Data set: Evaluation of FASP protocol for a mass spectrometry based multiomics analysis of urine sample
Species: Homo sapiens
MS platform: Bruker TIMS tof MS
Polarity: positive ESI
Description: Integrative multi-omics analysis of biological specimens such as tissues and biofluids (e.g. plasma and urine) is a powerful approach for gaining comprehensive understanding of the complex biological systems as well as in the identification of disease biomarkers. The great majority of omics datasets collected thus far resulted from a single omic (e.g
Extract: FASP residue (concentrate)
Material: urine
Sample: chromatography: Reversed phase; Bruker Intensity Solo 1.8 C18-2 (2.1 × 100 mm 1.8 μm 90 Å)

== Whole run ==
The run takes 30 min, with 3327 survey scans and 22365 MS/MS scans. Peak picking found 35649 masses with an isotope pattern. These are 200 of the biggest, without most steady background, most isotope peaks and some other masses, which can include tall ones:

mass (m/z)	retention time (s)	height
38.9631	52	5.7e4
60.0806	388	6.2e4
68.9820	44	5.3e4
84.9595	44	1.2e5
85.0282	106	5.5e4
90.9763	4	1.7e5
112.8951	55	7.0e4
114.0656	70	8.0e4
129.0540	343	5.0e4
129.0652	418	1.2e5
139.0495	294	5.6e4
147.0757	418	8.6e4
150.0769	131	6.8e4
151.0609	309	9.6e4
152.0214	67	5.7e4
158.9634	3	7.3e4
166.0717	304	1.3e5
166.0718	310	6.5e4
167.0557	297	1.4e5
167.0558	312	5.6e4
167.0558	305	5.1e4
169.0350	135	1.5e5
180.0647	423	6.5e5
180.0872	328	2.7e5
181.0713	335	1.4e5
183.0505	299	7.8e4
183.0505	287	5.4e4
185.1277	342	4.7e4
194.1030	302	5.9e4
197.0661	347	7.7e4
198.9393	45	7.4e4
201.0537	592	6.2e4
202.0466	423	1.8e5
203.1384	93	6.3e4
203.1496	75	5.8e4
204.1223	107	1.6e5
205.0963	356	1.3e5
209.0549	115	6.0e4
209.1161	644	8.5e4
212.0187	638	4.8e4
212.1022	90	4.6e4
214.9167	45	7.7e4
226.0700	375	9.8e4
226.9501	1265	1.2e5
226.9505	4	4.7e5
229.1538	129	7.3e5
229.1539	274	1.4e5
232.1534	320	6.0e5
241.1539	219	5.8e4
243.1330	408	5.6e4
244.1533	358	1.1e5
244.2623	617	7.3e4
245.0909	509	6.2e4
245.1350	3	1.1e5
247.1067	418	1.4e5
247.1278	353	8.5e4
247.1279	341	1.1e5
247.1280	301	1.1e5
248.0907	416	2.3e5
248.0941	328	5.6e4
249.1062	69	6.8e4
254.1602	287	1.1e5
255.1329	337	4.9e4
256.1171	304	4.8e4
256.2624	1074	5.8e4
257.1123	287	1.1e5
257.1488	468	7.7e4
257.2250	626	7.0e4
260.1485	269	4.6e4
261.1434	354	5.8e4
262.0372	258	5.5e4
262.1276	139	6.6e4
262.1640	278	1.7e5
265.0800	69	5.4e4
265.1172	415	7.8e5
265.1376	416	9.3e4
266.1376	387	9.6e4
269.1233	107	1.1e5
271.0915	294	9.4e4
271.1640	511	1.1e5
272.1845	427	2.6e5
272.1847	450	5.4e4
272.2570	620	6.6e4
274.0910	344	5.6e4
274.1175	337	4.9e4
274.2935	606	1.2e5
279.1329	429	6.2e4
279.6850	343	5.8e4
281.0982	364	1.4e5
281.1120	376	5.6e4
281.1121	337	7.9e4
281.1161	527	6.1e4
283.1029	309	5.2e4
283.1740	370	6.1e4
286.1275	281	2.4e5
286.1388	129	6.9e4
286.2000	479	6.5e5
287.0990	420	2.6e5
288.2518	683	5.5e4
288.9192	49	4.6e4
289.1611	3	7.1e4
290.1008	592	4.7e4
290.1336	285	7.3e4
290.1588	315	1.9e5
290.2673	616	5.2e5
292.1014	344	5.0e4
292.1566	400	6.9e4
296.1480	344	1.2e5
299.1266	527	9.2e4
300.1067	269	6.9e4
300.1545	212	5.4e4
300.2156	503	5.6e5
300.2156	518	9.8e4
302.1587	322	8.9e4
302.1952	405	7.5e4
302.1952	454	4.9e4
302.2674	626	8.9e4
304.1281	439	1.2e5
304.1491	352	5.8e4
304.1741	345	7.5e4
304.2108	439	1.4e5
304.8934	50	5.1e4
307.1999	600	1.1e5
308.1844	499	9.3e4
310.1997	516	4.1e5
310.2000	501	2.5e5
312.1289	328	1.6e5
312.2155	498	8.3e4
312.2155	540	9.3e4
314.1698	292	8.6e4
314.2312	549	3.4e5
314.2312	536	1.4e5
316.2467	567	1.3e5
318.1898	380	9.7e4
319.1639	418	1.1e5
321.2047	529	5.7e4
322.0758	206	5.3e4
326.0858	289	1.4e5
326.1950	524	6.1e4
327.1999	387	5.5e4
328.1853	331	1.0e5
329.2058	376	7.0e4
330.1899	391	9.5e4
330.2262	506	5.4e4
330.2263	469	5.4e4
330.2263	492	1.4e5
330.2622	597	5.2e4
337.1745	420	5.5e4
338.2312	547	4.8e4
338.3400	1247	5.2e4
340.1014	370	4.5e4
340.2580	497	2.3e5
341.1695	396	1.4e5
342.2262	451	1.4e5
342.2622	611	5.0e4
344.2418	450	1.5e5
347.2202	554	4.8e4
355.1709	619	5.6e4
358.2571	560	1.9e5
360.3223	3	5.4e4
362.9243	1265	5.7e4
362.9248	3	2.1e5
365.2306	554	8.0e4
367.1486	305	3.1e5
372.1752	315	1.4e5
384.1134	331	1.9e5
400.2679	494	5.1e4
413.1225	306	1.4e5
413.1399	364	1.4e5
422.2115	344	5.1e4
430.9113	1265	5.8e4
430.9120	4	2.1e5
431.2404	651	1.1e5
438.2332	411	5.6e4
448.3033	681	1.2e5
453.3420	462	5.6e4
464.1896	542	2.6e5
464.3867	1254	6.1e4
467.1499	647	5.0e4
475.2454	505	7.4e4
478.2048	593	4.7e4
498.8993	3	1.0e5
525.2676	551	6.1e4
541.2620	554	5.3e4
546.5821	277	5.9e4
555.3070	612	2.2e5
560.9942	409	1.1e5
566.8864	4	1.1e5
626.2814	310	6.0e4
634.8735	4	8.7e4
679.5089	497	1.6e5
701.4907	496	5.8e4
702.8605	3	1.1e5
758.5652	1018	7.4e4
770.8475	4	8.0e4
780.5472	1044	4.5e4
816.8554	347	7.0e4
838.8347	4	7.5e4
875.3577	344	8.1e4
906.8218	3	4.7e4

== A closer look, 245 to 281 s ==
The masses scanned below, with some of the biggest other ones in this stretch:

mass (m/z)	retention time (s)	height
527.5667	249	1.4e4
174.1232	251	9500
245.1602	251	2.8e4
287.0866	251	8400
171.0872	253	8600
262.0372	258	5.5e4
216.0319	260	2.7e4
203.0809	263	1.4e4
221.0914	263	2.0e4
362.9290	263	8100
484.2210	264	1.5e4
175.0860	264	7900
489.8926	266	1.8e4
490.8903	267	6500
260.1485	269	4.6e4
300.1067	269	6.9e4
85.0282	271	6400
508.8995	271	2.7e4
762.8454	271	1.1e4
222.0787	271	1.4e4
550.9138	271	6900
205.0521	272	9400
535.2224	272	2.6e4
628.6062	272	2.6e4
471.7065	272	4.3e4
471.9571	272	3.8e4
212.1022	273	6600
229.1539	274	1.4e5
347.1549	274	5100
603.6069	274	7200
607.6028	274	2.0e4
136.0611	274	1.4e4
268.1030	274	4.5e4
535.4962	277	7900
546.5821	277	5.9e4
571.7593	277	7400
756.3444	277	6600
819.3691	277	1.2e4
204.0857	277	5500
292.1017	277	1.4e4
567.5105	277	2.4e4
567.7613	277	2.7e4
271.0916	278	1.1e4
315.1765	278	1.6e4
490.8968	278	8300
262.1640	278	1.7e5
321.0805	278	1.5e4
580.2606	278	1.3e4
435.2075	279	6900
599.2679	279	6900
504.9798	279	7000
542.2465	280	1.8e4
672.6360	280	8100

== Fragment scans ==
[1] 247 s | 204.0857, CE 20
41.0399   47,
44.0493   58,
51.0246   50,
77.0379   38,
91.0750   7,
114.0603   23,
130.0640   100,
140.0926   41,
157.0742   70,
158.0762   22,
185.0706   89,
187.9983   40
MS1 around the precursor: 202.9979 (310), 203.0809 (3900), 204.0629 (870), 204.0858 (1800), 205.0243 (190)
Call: By mass alone: 140.0926 C5H10N5+, 91.0750 C4H11O2+, 44.0493 C2H6N+.

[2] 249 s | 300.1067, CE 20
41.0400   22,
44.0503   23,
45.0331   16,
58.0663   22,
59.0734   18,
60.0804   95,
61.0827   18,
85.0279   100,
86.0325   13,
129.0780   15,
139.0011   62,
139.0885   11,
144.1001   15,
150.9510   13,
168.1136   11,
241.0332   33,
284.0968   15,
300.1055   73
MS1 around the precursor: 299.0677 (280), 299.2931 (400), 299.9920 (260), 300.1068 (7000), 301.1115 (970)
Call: C13H18NO7+; most likely C13H17NO7 as [M+H]+. No structure assigned. Confidence 0.92.
Peaks:
300.1055: precursor
241.0332: C10H9O7+ loss of C3H9N
85.0279: C4H5O2+
60.0804: C3H10N+
45.0331: C2H5O+

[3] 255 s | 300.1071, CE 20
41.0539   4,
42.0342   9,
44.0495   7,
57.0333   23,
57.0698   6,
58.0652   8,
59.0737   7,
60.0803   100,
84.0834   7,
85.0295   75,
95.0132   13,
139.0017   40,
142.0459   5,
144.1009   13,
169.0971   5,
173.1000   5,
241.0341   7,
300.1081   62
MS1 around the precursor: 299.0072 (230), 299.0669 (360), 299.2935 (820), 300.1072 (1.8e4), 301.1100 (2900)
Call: C13H18NO7+; most likely C13H17NO7 as [M+H]+. No structure assigned. Confidence 0.92.
Peaks:
300.1081: precursor
241.0341: C10H9O7+ loss of C3H9N
144.1009: C7H14NO2+
95.0132: C5H3O2+
60.0803: C3H10N+
58.0652: C3H8N+
57.0698: C4H9+
57.0333: C3H5O+
44.0495: C2H6N+
42.0342: C2H4N+

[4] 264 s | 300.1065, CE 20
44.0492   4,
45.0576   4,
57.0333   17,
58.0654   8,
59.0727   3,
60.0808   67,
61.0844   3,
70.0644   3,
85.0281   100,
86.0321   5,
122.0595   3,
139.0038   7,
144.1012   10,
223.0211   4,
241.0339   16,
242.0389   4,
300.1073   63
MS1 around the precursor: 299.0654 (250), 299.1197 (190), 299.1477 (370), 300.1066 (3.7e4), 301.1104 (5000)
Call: C13H18NO7+; most likely C13H17NO7 as [M+H]+. No structure assigned. Confidence 0.94.
Peaks:
300.1073: precursor
241.0339: C10H9O7+ loss of C3H9N
144.1012: C7H14NO2+
85.0281: C4H5O2+
60.0808: C3H10N+
58.0654: C3H8N+
57.0333: C3H5O+

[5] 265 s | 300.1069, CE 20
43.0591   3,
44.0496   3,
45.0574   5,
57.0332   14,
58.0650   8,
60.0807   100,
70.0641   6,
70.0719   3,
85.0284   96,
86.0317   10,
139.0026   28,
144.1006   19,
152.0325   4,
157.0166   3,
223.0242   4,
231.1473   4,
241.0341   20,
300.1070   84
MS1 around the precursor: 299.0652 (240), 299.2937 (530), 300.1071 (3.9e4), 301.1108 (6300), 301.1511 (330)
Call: C13H18NO7+; most likely C13H17NO7 as [M+H]+. No structure assigned. Confidence 0.94.
Peaks:
300.1070: precursor
241.0341: C10H9O7+ loss of C3H9N
144.1006: C7H14NO2+
85.0284: C4H5O2+
70.0641: C4H8N+
60.0807: C3H10N+
58.0650: C3H8N+
57.0332: C3H5O+

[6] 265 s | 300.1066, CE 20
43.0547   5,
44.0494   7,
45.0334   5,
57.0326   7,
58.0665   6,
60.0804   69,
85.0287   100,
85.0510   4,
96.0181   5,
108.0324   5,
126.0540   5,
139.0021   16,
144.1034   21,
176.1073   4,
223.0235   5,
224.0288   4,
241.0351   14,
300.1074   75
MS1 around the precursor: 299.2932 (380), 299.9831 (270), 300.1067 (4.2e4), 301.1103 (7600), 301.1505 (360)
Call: C13H18NO7+; most likely C13H17NO7 as [M+H]+. No structure assigned. Confidence 0.94.
Peaks:
300.1074: precursor
223.0235: C10H7O6+
126.0540: C6H8NO2+
85.0287: C4H5O2+
60.0804: C3H10N+
57.0326: C3H5O+
45.0334: C2H5O+
44.0494: C2H6N+
43.0547: C3H7+

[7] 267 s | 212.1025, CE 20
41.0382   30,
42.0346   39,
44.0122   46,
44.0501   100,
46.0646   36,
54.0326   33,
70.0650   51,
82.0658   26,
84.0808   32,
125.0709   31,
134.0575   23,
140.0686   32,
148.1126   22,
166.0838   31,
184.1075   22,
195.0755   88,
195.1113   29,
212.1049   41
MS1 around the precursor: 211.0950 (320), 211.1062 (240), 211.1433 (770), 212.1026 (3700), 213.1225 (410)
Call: Ion formula C9H14N3O3+; adduct and structure open. This scan alone may not settle the call. Confidence 0.90.
Peaks:
195.0755: C9H11N2O3+ loss of NH3
184.1075: C8H14N3O2+ loss of CO
125.0709: C6H9N2O+ loss of C3H5NO2
84.0808: C5H10N+
82.0658: C5H8N+
70.0650: C4H8N+
46.0646: C2H8N+
44.0501: C2H6N+
44.0122: CH2NO+
42.0346: C2H4N+
41.0382: C3H5+

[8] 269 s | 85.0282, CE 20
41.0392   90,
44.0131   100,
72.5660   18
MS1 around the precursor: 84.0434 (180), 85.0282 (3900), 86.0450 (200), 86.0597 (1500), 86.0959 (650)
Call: Ion formula C4H5O2+; adduct and structure open. May be an in-source fragment. Some main peaks are unassigned, so the spectrum may be mixed.

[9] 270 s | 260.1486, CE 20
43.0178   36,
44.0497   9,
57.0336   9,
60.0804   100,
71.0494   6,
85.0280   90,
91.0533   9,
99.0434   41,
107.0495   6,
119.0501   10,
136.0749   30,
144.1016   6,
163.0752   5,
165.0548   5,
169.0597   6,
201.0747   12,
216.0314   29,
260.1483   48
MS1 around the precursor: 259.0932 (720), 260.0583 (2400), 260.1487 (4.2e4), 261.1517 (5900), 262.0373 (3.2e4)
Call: [M+H]+ of CAR 5:1;O, C12H21NO5 (rule-based lipid annotation).
Peaks:
260.1483: precursor
201.0747: C9H13O5+ loss of C3H9N
165.0548: C9H9O3+
163.0752: C10H11O2+
144.1016: C7H14NO2+
136.0749: C8H10NO+
107.0495: C7H7O+
99.0434: C5H7O2+
91.0533: C7H7+
85.0280: C4H5O2+
71.0494: C4H7O+
60.0804: C3H10N+
57.0336: C3H5O+
44.0497: C2H6N+
43.0178: C2H3O+

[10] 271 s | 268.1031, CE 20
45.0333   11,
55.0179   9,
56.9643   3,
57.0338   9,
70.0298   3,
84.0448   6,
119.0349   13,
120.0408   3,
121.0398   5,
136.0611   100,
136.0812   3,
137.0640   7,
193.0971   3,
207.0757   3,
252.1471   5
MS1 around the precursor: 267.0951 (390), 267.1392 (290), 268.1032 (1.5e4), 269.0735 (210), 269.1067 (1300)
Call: C10H13N5O4, [M+H]+: Adenosine or an isomer (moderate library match). Nc1ncnc2c1ncn2C1OC(CO)C(O)C1O. Class: Purine nucleosides.
Peaks:
136.0611: C5H6N5+
119.0349: C5H3N4+
57.0338: C3H5O+
55.0179: C3H3O+
45.0333: C2H5O+

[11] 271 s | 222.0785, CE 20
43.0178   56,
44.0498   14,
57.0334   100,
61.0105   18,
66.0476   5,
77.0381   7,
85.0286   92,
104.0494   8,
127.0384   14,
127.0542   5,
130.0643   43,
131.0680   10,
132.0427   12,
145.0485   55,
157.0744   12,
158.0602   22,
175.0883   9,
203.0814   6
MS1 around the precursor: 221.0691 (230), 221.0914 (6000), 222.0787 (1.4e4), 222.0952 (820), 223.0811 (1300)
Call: Candidate ion formulas, none certain: C8H16NO4S+ 0.88. The first would be C8H15NO4S as [M+H]+. Assuming C8H16NO4S+: assigned ions: 145.0485 C6H9O4+, 127.0384 C6H7O3+, 104.0494 C7H6N+, 85.0286 C4H5O2+, 77.0381 C6H5+, 61.0105 C2H5S+, 57.0334 C3H5O+, 44.0498 C2H6N+, 43.0178 C2H3O+.

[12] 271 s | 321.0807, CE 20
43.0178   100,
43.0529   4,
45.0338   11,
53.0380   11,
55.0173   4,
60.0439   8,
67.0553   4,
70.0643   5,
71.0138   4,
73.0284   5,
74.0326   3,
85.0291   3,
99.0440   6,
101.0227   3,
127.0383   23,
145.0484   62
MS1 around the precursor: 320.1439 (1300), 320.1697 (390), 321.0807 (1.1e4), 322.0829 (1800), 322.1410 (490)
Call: Tentative composition C12H17O10+. Confidence 0.79.
Peaks:
145.0484: C6H9O4+
127.0383: C6H7O3+
99.0440: C5H7O2+
73.0284: C3H5O2+
55.0173: C3H3O+
53.0380: C4H5+
45.0338: C2H5O+
43.0178: C2H3O+

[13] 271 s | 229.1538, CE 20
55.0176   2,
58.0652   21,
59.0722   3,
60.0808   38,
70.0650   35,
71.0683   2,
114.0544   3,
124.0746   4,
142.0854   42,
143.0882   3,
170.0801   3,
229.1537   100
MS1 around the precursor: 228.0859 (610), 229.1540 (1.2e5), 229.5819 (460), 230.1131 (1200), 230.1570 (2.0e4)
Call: Tentatively Tmap, CC(C(=O)N1CCCC1C(=O)[O-])[N+](C)(C)C (C11H21N2O3, [M]+). Confidence 0.70. Class: Carboxylic acids and derivatives.
Peaks:
229.1537: precursor
170.0801: C8H12NO3+ loss of C3H9N
142.0854: C7H12NO2+ loss of C4H9NO
124.0746: C7H10NO+
114.0544: C5H8NO2+
70.0650: C4H8N+
60.0808: C3H10N+
58.0652: C3H8N+
55.0176: C3H3O+
Chance of each structure for C11H20N2O3 [M]+:
Tmap, CC(C(=O)N1CCCC1C(=O)[O-])[N+](C)(C)C, p=0.70
not listed, p=0.30

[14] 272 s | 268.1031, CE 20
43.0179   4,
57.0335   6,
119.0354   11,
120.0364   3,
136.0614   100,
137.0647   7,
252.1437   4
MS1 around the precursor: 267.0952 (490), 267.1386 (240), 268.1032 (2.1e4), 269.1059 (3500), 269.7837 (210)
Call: Neutral formula C10H13N5O4 ([M+H]+); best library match Adenosine, SMILES Nc1ncnc2c1ncn2C1OC(CO)C(O)C1O. (Purine nucleosides).
Peaks:
136.0614: C5H6N5+ protonated adenine
119.0354: C5H3N4+
57.0335: C3H5O+

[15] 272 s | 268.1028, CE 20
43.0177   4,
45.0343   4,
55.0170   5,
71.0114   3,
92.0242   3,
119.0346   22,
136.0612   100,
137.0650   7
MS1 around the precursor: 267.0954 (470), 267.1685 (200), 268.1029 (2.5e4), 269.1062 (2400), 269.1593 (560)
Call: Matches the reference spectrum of Adenosine. Formula C10H13N5O4, ion [M+H]+, structure Nc1ncnc2c1ncn2C1OC(CO)C(O)C1O. Compound class: Nucleosides, nucleotides, and analogues > Purine nucleosides.
Peaks:
136.0612: C5H6N5+ protonated adenine
119.0346: C5H3N4+
55.0170: C3H3O+
45.0343: C2H5O+

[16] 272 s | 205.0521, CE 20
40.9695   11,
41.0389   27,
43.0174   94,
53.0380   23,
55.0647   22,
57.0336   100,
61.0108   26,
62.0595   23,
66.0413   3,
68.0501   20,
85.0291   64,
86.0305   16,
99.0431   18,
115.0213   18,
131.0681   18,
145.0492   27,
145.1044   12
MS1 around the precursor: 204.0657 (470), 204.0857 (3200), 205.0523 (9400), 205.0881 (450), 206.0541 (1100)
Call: By mass alone: 145.0492 C6H9O4+, 57.0336 C3H5O+, 53.0380 C4H5+, 43.0174 C2H3O+, 41.0389 C3H5+.

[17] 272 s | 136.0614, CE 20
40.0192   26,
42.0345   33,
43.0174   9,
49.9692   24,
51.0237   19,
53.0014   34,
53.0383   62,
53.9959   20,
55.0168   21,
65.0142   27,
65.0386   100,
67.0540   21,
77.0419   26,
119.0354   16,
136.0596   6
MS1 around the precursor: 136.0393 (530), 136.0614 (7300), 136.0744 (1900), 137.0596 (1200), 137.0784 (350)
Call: Comes out with scan 14, which has this ion among its fragments, so it may be a piece formed before the scan. Going by this scan only: Tentative composition C5H6N5+. May be an in-source fragment.

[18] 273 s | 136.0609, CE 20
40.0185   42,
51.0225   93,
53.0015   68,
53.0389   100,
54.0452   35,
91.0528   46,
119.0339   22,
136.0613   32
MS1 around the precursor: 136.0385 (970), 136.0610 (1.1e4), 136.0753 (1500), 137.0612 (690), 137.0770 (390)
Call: Appears at about the same time as scan 14, whose fragments include this mass, so it may be a piece broken off in the ion source. From this scan alone: Ion formula C5H6N5+; adduct and structure open. May be an in-source fragment. Confidence 0.95.
Peaks:
136.0613: precursor
119.0339: C5H3N4+ loss of NH3
40.0185: C2H2N+ loss of C3H4N4

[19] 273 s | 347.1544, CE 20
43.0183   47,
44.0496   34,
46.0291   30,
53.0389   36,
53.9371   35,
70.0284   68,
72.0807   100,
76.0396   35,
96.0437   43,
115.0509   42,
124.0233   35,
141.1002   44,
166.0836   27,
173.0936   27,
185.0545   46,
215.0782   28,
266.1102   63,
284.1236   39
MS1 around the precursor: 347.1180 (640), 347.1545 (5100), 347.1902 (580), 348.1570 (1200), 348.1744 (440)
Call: By mass alone: 96.0437 C5H6NO+, 76.0396 C2H6NO2+, 72.0807 C4H10N+, 70.0284 C3H4NO+, 53.0389 C4H5+, 44.0496 C2H6N+, 43.0183 C2H3O+. Candidate ion formulas, none certain: C13H23N4O7+ 0.30.

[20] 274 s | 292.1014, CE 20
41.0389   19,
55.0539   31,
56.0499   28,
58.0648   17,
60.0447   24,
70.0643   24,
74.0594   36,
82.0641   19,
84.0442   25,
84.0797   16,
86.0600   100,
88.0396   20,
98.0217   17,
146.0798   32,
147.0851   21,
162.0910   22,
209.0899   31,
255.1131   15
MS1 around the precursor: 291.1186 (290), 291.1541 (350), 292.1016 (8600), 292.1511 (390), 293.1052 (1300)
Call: Tentative composition C11H18NO8+. Confidence 0.85. Class: Carboxylic acids and derivatives.
Peaks:
162.0910: C10H12NO+
146.0798: C6H12NO3+
88.0396: C3H6NO2+
86.0600: C4H8NO+
84.0797: C5H10N+
84.0442: C4H6NO+
82.0641: C5H8N+
74.0594: C3H8NO+
70.0643: C4H8N+
60.0447: C2H6NO+
58.0648: C3H8N+
56.0499: C3H6N+
55.0539: C4H7+
41.0389: C3H5+
Chance of each structure for C11H17NO8 [M+H]+:
5-N-Acetyl-2-deoxy-2,3-didehydro-neuraminic acid, CC(=O)NC1C(O)C=C(C(=O)O)OC1C(O)C(O)CO, p=0.50
not listed, p=0.50

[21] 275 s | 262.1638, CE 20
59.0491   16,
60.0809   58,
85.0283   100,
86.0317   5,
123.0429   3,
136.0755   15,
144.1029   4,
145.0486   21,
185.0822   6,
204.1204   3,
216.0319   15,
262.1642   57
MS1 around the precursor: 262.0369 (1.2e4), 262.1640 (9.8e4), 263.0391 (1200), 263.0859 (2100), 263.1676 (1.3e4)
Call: CAR 5:0;O, C12H23NO5, [M+H]+; acylcarnitine by its class-specific fragments.
Peaks:
262.1642: precursor
145.0486: C6H9O4+
136.0755: C8H10NO+
85.0283: C4H5O2+
60.0809: C3H10N+
59.0491: C3H7O+

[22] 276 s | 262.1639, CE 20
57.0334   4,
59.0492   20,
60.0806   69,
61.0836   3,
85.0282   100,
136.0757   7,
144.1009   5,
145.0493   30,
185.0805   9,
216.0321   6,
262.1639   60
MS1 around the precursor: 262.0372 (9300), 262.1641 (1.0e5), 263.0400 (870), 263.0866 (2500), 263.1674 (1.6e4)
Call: acylcarnitine; CAR 5:0;O; C12H23NO5; [M+H]+.
Peaks:
262.1639: precursor
185.0805: C9H13O4+
145.0493: C6H9O4+
144.1009: C7H14NO2+
136.0757: C8H10NO+
85.0282: C4H5O2+
60.0806: C3H10N+
59.0492: C3H7O+
57.0334: C3H5O+

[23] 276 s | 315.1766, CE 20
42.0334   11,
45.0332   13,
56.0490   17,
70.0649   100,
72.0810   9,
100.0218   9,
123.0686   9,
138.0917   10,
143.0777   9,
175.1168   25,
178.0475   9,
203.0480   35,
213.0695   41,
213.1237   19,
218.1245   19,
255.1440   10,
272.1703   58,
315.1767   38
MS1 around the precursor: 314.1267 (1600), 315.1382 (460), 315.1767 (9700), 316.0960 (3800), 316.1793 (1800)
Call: Losses from the precursor: HNCO to 272.1703. By mass alone: 72.0810 C4H10N+, 70.0649 C4H8N+, 56.0490 C3H6N+, 45.0332 C2H5O+, 42.0334 C2H4N+.

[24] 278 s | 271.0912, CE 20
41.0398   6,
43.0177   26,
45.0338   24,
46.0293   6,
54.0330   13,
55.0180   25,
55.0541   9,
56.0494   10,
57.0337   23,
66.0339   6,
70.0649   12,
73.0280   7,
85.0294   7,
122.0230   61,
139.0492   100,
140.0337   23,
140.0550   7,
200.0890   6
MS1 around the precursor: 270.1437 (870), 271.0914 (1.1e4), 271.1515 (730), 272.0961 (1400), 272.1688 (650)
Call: C11H15N2O6+; most likely C11H14N2O6 as [M+H]+. No structure assigned. Confidence 0.88.
Peaks:
140.0337: C6H6NO3+
139.0492: C6H7N2O2+
122.0230: C6H4NO2+
73.0280: C3H5O2+
70.0649: C4H8N+
66.0339: C4H4N+
57.0337: C3H5O+
56.0494: C3H6N+
55.0541: C4H7+
55.0180: C3H3O+
54.0330: C3H4N+
46.0293: CH4NO+
45.0338: C2H5O+
43.0177: C2H3O+

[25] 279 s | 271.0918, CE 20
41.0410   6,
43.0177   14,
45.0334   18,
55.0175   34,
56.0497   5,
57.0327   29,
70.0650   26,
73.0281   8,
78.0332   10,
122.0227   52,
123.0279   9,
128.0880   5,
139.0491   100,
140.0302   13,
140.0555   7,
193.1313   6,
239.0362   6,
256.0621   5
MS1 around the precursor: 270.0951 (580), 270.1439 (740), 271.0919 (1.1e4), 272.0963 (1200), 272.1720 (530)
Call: Tentative composition C11H15N2O6+. This scan alone may not settle the call. Confidence 0.77.
Peaks:
140.0555: C3H10NO5+
139.0491: C6H7N2O2+
122.0227: C6H4NO2+
78.0332: C5H4N+
73.0281: C3H5O2+
70.0650: C4H8N+
57.0327: C3H5O+
56.0497: C3H6N+
55.0175: C3H3O+
45.0334: C2H5O+
43.0177: C2H3O+
Chance of each structure for C11H14N2O6 [M+H]+:
1 Beta-ribofuranosylpyridin-4-one 3-carboxamide, NC(=O)c1cn(C2OC(CO)C(O)C2O)ccc1=O, p=0.09
Clitidine, N=c1ccn(C2OC(CO)C(O)C2O)cc1C(=O)O, p=0.06
not listed, p=0.85

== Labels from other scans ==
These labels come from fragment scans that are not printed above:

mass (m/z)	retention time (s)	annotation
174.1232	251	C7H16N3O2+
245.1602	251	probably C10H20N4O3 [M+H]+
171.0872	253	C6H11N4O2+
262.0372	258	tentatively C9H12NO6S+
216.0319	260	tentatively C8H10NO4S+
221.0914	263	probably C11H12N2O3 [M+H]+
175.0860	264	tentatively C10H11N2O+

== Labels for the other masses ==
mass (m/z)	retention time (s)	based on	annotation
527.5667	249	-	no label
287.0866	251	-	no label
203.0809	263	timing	probably [M+H-H2O]+ of the molecule that gives 221.0914 (C11H12N2O3)
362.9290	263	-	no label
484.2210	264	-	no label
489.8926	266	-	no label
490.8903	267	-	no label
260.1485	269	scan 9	CAR 5:1;O, C12H21NO5 [M+H]+
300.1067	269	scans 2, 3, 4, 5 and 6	probably C13H17NO7 [M+H]+
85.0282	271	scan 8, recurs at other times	probably C4H5O2+ (the spectrum may be mixed) (perhaps background, or a peak's tail)
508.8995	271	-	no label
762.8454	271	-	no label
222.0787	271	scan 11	no label
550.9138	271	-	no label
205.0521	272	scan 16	no label
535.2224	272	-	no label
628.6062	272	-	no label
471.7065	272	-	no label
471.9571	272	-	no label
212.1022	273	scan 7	probably C9H14N3O3+
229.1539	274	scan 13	tentatively Tmap, C11H21N2O3 [M]+
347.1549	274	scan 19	no label
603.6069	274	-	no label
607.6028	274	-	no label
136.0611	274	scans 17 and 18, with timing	C5H6N5+, probably an in-source fragment of the molecule that gives 268.1030 (putatively Adenosine)
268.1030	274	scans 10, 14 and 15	putatively Adenosine, C10H13N5O4 [M+H]+
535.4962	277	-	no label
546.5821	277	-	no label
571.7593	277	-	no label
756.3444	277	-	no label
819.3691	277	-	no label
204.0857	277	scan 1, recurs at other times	no label (perhaps background, or a peak's tail)
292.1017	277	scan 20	tentatively C11H18NO8+
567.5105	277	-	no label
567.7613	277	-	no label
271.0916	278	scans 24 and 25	probably C11H14N2O6 [M+H]+
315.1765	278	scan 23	no label
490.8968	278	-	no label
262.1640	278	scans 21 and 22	CAR 5:0;O, C12H23NO5 [M+H]+
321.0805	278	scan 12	tentatively C12H17O10+
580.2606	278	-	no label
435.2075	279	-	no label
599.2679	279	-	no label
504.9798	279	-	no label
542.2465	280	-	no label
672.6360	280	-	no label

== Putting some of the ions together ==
- At 263 s, 2 masses probably come from one molecule, C11H12N2O3: 221.0914 [M+H]+ and 203.0809 [M+H-H2O]+.
- At 274 s, 2 masses probably come from one molecule, putatively Adenosine (C10H13N5O4): 268.1030 [M+H]+ and 136.0611 fragment.